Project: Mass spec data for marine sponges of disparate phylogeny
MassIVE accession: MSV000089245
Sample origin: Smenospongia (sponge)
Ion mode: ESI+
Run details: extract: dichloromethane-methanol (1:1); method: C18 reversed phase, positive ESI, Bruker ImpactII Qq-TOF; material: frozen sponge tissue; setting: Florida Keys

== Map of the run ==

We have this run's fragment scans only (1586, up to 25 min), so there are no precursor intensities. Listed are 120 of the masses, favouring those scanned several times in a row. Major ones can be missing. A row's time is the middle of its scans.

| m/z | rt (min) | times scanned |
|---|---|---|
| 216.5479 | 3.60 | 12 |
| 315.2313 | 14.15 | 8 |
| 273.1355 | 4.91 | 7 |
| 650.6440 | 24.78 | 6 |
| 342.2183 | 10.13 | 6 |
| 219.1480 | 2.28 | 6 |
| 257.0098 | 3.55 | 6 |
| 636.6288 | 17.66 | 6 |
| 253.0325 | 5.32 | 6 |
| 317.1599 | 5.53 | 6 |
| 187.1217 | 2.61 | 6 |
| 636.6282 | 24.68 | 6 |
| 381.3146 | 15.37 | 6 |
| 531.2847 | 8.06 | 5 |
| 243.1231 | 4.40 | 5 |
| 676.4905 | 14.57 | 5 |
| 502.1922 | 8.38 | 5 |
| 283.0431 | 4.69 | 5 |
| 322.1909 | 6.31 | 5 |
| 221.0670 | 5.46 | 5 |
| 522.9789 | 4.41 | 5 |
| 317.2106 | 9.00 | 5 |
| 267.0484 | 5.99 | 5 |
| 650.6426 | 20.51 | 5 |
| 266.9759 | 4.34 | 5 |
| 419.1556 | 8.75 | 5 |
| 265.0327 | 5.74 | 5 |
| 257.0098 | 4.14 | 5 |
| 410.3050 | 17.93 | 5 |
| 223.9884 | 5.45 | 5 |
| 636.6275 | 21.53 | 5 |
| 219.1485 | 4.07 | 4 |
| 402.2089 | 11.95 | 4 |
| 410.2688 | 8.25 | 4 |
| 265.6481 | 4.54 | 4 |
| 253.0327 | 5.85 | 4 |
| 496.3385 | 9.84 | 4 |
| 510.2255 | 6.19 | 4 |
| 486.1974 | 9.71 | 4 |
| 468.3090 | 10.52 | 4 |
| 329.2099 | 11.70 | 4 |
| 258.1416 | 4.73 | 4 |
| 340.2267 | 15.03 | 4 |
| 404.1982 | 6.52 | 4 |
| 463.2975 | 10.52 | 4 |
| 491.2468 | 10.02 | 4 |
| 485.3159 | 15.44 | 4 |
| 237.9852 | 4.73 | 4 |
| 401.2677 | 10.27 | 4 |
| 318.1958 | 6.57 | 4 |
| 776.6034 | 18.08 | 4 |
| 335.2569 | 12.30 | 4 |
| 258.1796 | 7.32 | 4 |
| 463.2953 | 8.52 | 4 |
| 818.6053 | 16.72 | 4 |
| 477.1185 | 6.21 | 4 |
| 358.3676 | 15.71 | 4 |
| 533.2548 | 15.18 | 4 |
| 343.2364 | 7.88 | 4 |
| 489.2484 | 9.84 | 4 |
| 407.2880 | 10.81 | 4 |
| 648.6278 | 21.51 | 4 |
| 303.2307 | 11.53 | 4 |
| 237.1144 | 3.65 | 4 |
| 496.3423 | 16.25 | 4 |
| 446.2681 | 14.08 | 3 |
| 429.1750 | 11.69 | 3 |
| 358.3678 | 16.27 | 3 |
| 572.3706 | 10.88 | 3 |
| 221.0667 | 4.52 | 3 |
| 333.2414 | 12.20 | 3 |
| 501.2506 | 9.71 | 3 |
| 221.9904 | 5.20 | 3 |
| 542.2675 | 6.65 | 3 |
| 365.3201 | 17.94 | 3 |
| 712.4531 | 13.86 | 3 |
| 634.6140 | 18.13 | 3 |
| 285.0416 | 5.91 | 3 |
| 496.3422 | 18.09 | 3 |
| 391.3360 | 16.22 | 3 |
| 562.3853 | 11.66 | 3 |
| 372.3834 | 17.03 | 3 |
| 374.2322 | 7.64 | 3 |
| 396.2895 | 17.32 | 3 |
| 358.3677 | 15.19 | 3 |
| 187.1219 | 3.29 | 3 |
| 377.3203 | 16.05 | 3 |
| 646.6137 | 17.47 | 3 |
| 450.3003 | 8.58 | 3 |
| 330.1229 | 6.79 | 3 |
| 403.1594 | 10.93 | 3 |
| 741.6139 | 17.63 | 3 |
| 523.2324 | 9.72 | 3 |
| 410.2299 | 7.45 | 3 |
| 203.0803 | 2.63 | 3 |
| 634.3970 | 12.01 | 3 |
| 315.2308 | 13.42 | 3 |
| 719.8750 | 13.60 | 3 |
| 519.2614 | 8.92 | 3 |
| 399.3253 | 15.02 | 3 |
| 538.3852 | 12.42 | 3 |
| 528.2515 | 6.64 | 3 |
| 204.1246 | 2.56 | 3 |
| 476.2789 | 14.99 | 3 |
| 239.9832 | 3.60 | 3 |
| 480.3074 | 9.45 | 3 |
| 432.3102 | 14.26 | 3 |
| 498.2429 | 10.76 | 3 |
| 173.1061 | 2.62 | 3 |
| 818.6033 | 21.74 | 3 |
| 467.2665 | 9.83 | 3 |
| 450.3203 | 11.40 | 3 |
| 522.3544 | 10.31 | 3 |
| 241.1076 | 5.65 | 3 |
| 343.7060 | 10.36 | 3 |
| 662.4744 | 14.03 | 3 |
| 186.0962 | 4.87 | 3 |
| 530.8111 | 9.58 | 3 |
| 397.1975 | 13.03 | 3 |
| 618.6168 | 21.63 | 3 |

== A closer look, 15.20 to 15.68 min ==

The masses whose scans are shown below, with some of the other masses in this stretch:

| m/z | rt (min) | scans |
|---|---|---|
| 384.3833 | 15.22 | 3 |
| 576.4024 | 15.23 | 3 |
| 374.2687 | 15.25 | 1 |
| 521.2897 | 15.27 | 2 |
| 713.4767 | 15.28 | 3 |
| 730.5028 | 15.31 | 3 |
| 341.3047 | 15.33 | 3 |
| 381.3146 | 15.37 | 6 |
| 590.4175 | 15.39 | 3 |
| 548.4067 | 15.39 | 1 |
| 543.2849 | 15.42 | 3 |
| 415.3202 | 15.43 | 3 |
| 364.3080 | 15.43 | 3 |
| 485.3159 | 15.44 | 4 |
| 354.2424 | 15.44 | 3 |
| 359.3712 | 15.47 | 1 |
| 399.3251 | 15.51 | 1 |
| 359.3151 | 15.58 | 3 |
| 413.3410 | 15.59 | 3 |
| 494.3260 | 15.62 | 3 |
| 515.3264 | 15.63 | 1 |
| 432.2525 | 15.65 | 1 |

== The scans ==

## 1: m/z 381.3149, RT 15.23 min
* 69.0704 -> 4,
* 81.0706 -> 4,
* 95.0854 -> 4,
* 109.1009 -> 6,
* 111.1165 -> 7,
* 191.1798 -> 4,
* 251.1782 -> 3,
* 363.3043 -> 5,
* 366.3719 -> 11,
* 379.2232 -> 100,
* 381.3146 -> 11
Best ion formula, uncertain: C27H41O+. This scan alone may not settle the call. Some main peaks are unassigned, so the spectrum may be mixed.

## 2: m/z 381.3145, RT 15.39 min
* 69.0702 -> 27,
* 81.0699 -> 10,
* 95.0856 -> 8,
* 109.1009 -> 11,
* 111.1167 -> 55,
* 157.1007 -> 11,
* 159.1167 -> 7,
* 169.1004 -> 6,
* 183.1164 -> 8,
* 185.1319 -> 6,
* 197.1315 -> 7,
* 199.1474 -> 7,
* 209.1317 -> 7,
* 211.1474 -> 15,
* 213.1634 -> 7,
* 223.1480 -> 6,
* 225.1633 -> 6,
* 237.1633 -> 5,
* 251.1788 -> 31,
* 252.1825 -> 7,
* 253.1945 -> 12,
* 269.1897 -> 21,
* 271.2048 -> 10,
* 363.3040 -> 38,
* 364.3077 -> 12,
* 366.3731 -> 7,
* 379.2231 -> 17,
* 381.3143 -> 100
Composition C27H41O+; not identified further. Confidence 1.00. Class: Steroids and steroid derivatives.
Fragment ions: 381.3143 C27H41O+ (precursor); 363.3040 C27H39+; 271.2048 C19H27O+; 269.1897 C19H25O+; 253.1945 C19H25+; 251.1788 C19H23+; 237.1633 C18H21+; 225.1633 C17H21+; 223.1480 C17H19+; 213.1634 C16H21+; 211.1474 C16H19+; 209.1317 C16H17+; 199.1474 C15H19+; 197.1315 C15H17+; 185.1319 C14H17+; 183.1164 C14H15+; 169.1004 C13H13+; 159.1167 C12H15+; 157.1007 C12H13+; 111.1167 C8H15+; 109.1009 C8H13+; 95.0856 C7H11+; 81.0699 C6H9+; 69.0702 C5H9+

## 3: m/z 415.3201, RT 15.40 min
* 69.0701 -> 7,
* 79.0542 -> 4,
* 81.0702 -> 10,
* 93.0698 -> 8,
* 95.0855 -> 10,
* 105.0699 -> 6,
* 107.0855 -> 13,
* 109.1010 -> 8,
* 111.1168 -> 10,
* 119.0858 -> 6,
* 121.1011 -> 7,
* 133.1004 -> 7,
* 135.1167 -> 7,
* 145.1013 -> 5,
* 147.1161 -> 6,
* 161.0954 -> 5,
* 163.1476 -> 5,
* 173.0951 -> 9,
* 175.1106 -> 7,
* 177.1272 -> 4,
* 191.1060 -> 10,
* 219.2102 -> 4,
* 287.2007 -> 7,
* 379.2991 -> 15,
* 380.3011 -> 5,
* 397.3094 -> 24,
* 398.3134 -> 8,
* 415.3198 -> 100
[M+H]+ of C27H42O3; best candidate, uncertain: CC(C)=CCCC(C)C1CCC2C1(C)CCC1C23C=CC2(CC(O)CCC12C)OO3. Confidence 0.57. Class: Steroids and steroid derivatives.
Structure candidates for C27H42O3 [M+H]+, most likely first: CC(C)=CCCC(C)C1CCC2C1(C)CCC1C23C=CC2(CC(O)CCC12C)OO3 0.57; CCC(C)C=CC(C)C1CCC2C1(C)CCC1C23C=CC2(CC(O)CCC12C)OO3 0.03; CC(CCCC(C)(C)O)C1CCC2C(=Cc3occ4c3CC(O)CC4)CCCC21C 0.03; not listed 0.37
Fragment ions: 415.3198 C27H43O3+ (precursor); 397.3094 C27H41O2+; 379.2991 C27H39O+; 287.2007 C19H27O2+; 219.2102 C16H27+; 191.1060 C12H15O2+; 177.1272 C12H17O+; 175.1106 C12H15O+; 173.0951 C12H13O+; 163.1476 C12H19+; 161.0954 C11H13O+; 147.1161 C11H15+; 145.1013 C11H13+; 135.1167 C10H15+; 133.1004 C10H13+; 121.1011 C9H13+; 119.0858 C9H11+; 111.1168 C8H15+; 109.1010 C8H13+; 107.0855 C8H11+; 105.0699 C8H9+; 95.0855 C7H11+; 93.0698 C7H9+; 81.0702 C6H9+; 79.0542 C6H7+; 69.0701 C5H9+

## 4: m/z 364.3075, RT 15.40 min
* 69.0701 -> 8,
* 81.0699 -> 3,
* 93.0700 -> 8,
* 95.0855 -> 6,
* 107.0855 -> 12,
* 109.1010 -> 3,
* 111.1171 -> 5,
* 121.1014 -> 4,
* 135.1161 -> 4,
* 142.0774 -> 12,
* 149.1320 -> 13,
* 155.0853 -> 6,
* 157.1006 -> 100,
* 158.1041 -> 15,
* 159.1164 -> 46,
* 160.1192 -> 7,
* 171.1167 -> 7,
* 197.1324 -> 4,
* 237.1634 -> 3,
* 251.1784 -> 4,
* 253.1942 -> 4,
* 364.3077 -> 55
Best ion formula, uncertain: C27H39+. The selected precursor is its M+1 isotope peak. Confidence 0.77.

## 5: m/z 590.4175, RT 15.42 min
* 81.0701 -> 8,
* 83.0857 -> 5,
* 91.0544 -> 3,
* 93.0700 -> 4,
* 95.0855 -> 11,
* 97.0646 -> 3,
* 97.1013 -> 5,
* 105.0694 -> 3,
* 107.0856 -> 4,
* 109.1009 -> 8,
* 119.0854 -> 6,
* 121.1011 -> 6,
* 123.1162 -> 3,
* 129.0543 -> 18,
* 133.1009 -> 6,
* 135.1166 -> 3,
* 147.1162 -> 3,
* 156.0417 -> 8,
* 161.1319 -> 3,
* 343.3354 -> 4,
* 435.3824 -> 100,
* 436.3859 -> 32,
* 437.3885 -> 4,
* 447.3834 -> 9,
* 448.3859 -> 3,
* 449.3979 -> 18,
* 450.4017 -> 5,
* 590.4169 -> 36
Composition C31H61NO7P+; not identified further. Confidence 0.96. Class: Glycerophospholipids.
Fragment ions: 590.4169 C31H61NO7P+ (precursor); 449.3979 C29H53O3+; 447.3834 C29H51O3+; 435.3824 C28H51O3+; 343.3354 C25H43+; 156.0417 C3H11NO4P+; 133.1009 C10H13+; 129.0543 C6H9O3+; 121.1011 C9H13+; 119.0854 C9H11+; 109.1009 C8H13+; 107.0856 C8H11+; 97.1013 C7H13+; 95.0855 C7H11+; 83.0857 C6H11+; 81.0701 C6H9+

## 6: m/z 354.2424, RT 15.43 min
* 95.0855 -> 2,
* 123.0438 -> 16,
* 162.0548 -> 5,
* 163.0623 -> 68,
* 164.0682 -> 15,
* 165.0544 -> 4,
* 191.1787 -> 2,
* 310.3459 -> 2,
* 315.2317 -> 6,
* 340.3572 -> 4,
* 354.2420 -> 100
Ion C23H32NO2+, likely [M+H]+ of C23H31NO2; structure open. Confidence 0.94. Class: Benzoxazoles.
Structure candidates for C23H31NO2 [M+H]+, most likely first: CC1=CCCC2C1(C)CCC(C)C2(C)Cc1cc(O)cc2nc(C)oc12 0.18; CC1CCC2C(C)(C)CCCC23Oc2c(ccc4c2CNC4=O)CC13C 0.04; not listed 0.78
Fragment ions: 354.2420 C23H32NO2+ (precursor); 315.2317 C21H31O2+; 163.0623 C9H9NO2+•; 162.0548 C9H8NO2+; 123.0438 C7H7O2+

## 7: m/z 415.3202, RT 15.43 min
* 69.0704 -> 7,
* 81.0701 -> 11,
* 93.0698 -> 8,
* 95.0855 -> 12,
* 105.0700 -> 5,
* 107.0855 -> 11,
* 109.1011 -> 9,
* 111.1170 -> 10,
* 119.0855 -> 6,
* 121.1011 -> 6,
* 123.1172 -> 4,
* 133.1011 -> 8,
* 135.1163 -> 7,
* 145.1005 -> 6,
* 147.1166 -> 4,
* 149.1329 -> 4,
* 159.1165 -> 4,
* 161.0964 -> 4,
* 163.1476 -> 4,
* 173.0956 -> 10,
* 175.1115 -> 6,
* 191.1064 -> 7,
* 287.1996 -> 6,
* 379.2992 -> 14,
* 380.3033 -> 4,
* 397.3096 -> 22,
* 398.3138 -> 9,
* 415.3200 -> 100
Ion C27H43O3+, likely [M+H]+ of C27H42O3; structure open. Confidence 0.84. Class: Steroids and steroid derivatives.
Structure candidates for C27H42O3 [M+H]+, most likely first: CC(C)=CCCC(C)C1CCC2C1(C)CCC1C23C=CC2(CC(O)CCC12C)OO3 0.41; CC1=C(C=CC2=CCCC3(C)C2CCC3C(C)CCCC(C)(C)O)CC(O)CC1=O 0.04; CCC(C)C=CC(C)C1CCC2C1(C)CCC1C23C=CC2(CC(O)CCC12C)OO3 0.03; not listed 0.52
Fragment ions: 415.3200 C27H43O3+ (precursor); 397.3096 C27H41O2+; 379.2992 C27H39O+; 287.1996 C19H27O2+; 191.1064 C12H15O2+; 175.1115 C12H15O+; 173.0956 C12H13O+; 163.1476 C12H19+; 161.0964 C11H13O+; 159.1165 C12H15+; 149.1329 C11H17+; 147.1166 C11H15+; 145.1005 C11H13+; 135.1163 C10H15+; 133.1011 C10H13+; 123.1172 C9H15+; 121.1011 C9H13+; 119.0855 C9H11+; 111.1170 C8H15+; 109.1011 C8H13+; 107.0855 C8H11+; 105.0700 C8H9+; 95.0855 C7H11+; 93.0698 C7H9+; 81.0701 C6H9+; 69.0704 C5H9+

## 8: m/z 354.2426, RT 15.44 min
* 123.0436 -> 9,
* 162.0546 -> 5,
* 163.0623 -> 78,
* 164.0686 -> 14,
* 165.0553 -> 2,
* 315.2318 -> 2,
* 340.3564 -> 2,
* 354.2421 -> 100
Composition C23H32NO2+; not identified further. Confidence 0.98. Class: Benzoxazoles.
Fragment ions: 354.2421 C23H32NO2+ (precursor); 163.0623 C9H9NO2+•; 162.0546 C9H8NO2+; 123.0436 C7H7O2+

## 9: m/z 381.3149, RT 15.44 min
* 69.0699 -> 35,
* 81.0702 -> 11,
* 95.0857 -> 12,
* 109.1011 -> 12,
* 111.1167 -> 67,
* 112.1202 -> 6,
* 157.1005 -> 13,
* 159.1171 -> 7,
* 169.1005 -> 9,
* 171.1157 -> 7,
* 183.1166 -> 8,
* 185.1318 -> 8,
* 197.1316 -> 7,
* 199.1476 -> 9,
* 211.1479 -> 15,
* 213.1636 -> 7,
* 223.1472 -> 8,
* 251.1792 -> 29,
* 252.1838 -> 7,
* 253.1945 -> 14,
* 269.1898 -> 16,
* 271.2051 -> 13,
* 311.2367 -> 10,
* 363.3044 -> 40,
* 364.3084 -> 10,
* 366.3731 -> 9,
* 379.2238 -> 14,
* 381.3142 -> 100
Composition C27H41O+; not identified further. Confidence 1.00. Class: Steroids and steroid derivatives.
Fragment ions: 381.3142 C27H41O+ (precursor); 363.3044 C27H39+; 311.2367 C22H31O+; 271.2051 C19H27O+; 269.1898 C19H25O+; 253.1945 C19H25+; 251.1792 C19H23+; 223.1472 C17H19+; 213.1636 C16H21+; 211.1479 C16H19+; 199.1476 C15H19+; 197.1316 C15H17+; 185.1318 C14H17+; 183.1166 C14H15+; 171.1157 C13H15+; 169.1005 C13H13+; 159.1171 C12H15+; 157.1005 C12H13+; 111.1167 C8H15+; 109.1011 C8H13+; 95.0857 C7H11+; 81.0702 C6H9+; 69.0699 C5H9+

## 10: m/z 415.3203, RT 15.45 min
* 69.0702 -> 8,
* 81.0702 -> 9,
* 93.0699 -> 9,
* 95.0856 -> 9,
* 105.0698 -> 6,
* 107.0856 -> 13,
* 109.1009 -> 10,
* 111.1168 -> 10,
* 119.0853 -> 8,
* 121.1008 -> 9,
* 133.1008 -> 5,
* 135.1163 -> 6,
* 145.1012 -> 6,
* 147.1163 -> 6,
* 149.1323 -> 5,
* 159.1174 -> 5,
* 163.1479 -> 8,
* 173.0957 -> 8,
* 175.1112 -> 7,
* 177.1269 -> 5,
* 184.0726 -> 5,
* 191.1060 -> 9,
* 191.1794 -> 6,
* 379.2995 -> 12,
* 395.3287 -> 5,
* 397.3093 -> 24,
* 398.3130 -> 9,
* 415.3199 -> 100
Ion C27H43O3+, likely [M+H]+ of C27H42O3; structure open. Confidence 0.84. Class: Steroids and steroid derivatives.
Structure candidates for C27H42O3 [M+H]+, most likely first: CC(C)=CCCC(C)C1CCC2C1(C)CCC1C23C=CC2(CC(O)CCC12C)OO3 0.41; not listed 0.59
Fragment ions: 415.3199 C27H43O3+ (precursor); 397.3093 C27H41O2+; 379.2995 C27H39O+; 191.1060 C12H15O2+; 177.1269 C12H17O+; 175.1112 C12H15O+; 173.0957 C12H13O+; 163.1479 C12H19+; 149.1323 C11H17+; 147.1163 C11H15+; 145.1012 C11H13+; 135.1163 C10H15+; 133.1008 C10H13+; 121.1008 C9H13+; 119.0853 C9H11+; 111.1168 C8H15+; 109.1009 C8H13+; 107.0856 C8H11+; 105.0698 C8H9+; 95.0856 C7H11+; 93.0699 C7H9+; 81.0702 C6H9+; 69.0702 C5H9+

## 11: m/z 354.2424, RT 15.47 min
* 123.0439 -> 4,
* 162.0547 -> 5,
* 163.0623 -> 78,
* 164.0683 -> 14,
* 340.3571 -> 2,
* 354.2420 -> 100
Ion C23H32NO2+, likely [M+H]+ of C23H31NO2; structure open. Confidence 0.94. Class: Benzoxazoles.
Structure candidates for C23H31NO2 [M+H]+, most likely first: CC1=CCCC2C1(C)CCC(C)C2(C)Cc1cc(O)cc2nc(C)oc12 0.18; CC1CCC2C(C)(C)CCCC23Oc2c(ccc4c2CNC4=O)CC13C 0.04; not listed 0.78
Fragment ions: 354.2420 C23H32NO2+ (precursor); 163.0623 C9H9NO2+•; 162.0547 C9H8NO2+; 123.0439 C7H7O2+

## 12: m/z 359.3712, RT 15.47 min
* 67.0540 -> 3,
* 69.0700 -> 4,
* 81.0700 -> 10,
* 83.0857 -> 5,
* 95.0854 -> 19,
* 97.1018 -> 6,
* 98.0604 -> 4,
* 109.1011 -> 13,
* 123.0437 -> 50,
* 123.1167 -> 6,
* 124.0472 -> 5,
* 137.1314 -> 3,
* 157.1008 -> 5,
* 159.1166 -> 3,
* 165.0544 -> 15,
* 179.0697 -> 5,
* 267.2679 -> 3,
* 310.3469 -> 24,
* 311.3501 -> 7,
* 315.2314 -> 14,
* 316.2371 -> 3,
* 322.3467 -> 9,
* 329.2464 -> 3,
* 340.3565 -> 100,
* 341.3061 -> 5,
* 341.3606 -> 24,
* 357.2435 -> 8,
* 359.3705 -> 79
Composition C22H48NO2+; not identified further. The selected precursor is its M+1 isotope peak. Confidence 0.91.

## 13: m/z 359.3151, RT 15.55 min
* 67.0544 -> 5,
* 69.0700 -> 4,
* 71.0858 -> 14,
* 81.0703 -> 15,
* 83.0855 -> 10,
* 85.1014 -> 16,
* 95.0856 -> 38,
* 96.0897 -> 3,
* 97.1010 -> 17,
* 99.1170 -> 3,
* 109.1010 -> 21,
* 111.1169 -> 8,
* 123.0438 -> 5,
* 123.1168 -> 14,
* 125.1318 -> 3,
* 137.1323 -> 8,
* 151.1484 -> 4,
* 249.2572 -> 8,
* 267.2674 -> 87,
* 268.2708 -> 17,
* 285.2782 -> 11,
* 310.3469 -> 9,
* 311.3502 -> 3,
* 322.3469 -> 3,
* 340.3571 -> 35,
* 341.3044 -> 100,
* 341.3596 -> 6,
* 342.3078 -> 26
Tentative: MG 18:0 (C21H42O4, [M+H]+). (monoacylglycerol).
Fragment ions: 341.3044 C21H41O3+; 285.2782 C18H37O2+; 267.2674 C18H35O+; 249.2572 C18H33+; 151.1484 C11H19+; 137.1323 C10H17+; 125.1318 C9H17+; 123.1168 C9H15+; 111.1169 C8H15+; 109.1010 C8H13+; 99.1170 C7H15+; 97.1010 C7H13+; 95.0856 C7H11+; 85.1014 C6H13+; 83.0855 C6H11+; 81.0703 C6H9+; 71.0858 C5H11+; 69.0700 C5H9+; 67.0544 C5H7+

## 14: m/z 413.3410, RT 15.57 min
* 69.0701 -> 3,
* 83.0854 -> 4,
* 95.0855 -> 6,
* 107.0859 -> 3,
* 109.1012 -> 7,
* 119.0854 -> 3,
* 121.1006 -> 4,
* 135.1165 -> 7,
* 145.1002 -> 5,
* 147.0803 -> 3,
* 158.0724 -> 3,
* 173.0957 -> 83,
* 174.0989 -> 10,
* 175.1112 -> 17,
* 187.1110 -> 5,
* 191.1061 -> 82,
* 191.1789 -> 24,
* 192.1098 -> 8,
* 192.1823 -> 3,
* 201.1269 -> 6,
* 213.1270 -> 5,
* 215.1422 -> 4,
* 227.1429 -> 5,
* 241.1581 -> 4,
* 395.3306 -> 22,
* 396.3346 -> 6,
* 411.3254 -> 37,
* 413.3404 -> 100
Ion C28H45O2+, likely [M+H]+ of C28H44O2; structure open. Confidence 0.95. Class: Steroids and steroid derivatives.
Structure candidates for C28H44O2 [M+H]+, most likely first: CC(C)C(C)CCC(C)C1CCC2C3=C(CCC21C)C1(C)CCC(O)CC1=CC3=O (in silico) 0.20; not listed 0.80
Fragment ions: 413.3404 C28H45O2+ (precursor); 395.3306 C28H43O+; 241.1581 C17H21O+; 227.1429 C16H19O+; 215.1422 C15H19O+; 213.1270 C15H17O+; 201.1269 C14H17O+; 191.1061 C12H15O2+; 187.1110 C13H15O+; 175.1112 C12H15O+; 173.0957 C12H13O+; 145.1002 C11H13+; 135.1165 C10H15+; 121.1006 C9H13+; 109.1012 C8H13+; 95.0855 C7H11+; 83.0854 C6H11+; 69.0701 C5H9+

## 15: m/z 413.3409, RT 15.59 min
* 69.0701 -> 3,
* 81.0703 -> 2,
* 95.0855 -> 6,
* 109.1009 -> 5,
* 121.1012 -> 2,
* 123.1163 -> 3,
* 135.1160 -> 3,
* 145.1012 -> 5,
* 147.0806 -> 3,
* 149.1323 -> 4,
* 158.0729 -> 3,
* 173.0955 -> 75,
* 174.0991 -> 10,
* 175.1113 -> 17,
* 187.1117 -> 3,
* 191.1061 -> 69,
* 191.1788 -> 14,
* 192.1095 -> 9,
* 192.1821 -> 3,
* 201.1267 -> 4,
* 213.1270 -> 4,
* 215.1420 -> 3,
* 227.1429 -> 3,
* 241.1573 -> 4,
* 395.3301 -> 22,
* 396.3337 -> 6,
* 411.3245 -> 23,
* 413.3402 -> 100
Ion C28H45O2+, likely [M+H]+ of C28H44O2; structure open. Confidence 0.96. Class: Steroids and steroid derivatives.
Structure candidates for C28H44O2 [M+H]+, most likely first: CC(C)C(C)CCC(C)C1CCC2C3=C(CCC21C)C1(C)CCC(O)CC1=CC3=O (in silico) 0.20; not listed 0.80
Fragment ions: 413.3402 C28H45O2+ (precursor); 395.3301 C28H43O+; 241.1573 C17H21O+; 227.1429 C16H19O+; 215.1420 C15H19O+; 213.1270 C15H17O+; 201.1267 C14H17O+; 191.1061 C12H15O2+; 187.1117 C13H15O+; 175.1113 C12H15O+; 173.0955 C12H13O+; 149.1323 C11H17+; 147.0806 C10H11O+; 145.1012 C11H13+; 135.1160 C10H15+; 109.1009 C8H13+; 95.0855 C7H11+

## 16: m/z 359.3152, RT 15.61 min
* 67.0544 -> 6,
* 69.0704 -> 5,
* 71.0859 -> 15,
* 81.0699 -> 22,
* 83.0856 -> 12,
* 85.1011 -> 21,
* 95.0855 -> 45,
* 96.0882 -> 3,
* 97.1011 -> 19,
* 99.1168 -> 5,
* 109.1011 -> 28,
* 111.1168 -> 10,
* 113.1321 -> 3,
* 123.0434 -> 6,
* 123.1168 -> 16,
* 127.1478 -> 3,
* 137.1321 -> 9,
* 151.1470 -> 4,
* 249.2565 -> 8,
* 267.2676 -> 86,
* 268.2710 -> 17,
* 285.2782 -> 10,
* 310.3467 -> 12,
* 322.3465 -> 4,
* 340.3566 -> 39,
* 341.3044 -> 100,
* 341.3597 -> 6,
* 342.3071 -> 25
Level 3: C21H42O4 | [M+H]+ | MG 18:0 or isomer. The spectrum gives chain length, not branching or attachment site. Belongs to monoacylglycerol.
Fragment ions: 341.3044 C21H41O3+; 285.2782 C18H37O2+; 267.2676 C18H35O+; 249.2565 C18H33+; 151.1470 C11H19+; 137.1321 C10H17+; 123.1168 C9H15+; 111.1168 C8H15+; 109.1011 C8H13+; 99.1168 C7H15+; 97.1011 C7H13+; 95.0855 C7H11+; 85.1011 C6H13+; 83.0856 C6H11+; 81.0699 C6H9+; 71.0859 C5H11+; 69.0704 C5H9+; 67.0544 C5H7+

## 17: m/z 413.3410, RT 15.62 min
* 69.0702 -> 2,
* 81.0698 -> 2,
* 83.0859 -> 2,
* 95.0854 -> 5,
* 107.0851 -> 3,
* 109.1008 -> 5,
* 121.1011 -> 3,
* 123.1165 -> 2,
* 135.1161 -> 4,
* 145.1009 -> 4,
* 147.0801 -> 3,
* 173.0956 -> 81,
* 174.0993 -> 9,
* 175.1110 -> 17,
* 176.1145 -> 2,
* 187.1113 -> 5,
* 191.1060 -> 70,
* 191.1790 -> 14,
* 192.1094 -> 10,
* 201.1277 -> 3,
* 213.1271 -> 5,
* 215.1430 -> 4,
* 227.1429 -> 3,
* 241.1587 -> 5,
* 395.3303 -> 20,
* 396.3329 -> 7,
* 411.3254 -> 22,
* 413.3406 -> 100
Ion C28H45O2+, likely [M+H]+ of C28H44O2; structure open. Confidence 0.96. Class: Steroids and steroid derivatives.
Structure candidates for C28H44O2 [M+H]+, most likely first: CC(C)C(C)CCC(C)C1CCC2C3=C(CCC21C)C1(C)CCC(O)CC1=CC3=O (in silico) 0.20; not listed 0.80
Fragment ions: 413.3406 C28H45O2+ (precursor); 395.3303 C28H43O+; 241.1587 C17H21O+; 215.1430 C15H19O+; 213.1271 C15H17O+; 191.1060 C12H15O2+; 187.1113 C13H15O+; 175.1110 C12H15O+; 173.0956 C12H13O+; 147.0801 C10H11O+; 145.1009 C11H13+; 135.1161 C10H15+; 109.1008 C8H13+; 107.0851 C8H11+; 95.0854 C7H11+

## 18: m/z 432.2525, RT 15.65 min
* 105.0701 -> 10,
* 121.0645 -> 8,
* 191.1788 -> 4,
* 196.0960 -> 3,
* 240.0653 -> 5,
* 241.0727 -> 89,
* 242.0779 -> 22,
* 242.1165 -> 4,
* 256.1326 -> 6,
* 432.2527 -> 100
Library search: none. No confident formula. Small ions: 121.0645 C8H9O+, 105.0701 C8H9+.

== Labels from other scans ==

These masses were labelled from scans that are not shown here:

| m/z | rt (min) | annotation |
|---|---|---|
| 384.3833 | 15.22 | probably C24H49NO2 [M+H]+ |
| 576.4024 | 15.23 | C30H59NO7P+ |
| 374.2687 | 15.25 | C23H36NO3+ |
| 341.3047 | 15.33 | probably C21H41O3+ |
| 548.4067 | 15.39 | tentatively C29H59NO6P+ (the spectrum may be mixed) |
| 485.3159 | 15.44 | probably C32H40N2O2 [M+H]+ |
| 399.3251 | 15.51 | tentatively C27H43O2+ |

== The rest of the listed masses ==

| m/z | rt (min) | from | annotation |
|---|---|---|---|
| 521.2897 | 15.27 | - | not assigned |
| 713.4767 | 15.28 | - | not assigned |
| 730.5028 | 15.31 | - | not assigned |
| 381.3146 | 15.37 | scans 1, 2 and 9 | tentatively C27H41O+ (the spectrum may be mixed) |
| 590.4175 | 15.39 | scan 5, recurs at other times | C31H61NO7P+ (perhaps background, or a peak's tail) |
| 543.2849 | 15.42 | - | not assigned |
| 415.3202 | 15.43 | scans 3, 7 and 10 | tentatively CC(C)=CCCC(C)C1CCC2C1(C)CCC1C23C=CC2(CC(O)CCC12C)OO3, C27H42O3 [M+H]+ |
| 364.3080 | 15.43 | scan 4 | perhaps an isotope peak of C27H39+ |
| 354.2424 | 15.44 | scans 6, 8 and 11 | probably C23H31NO2 [M+H]+ |
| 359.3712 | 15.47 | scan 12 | perhaps an isotope peak of C22H48NO2+ |
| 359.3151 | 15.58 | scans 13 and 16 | tentatively MG 18:0 or an isomer, C21H42O4 [M+H]+ |
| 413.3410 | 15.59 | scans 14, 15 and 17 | probably C28H44O2 [M+H]+ |
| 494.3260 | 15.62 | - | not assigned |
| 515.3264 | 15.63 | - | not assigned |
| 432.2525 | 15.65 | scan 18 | not assigned |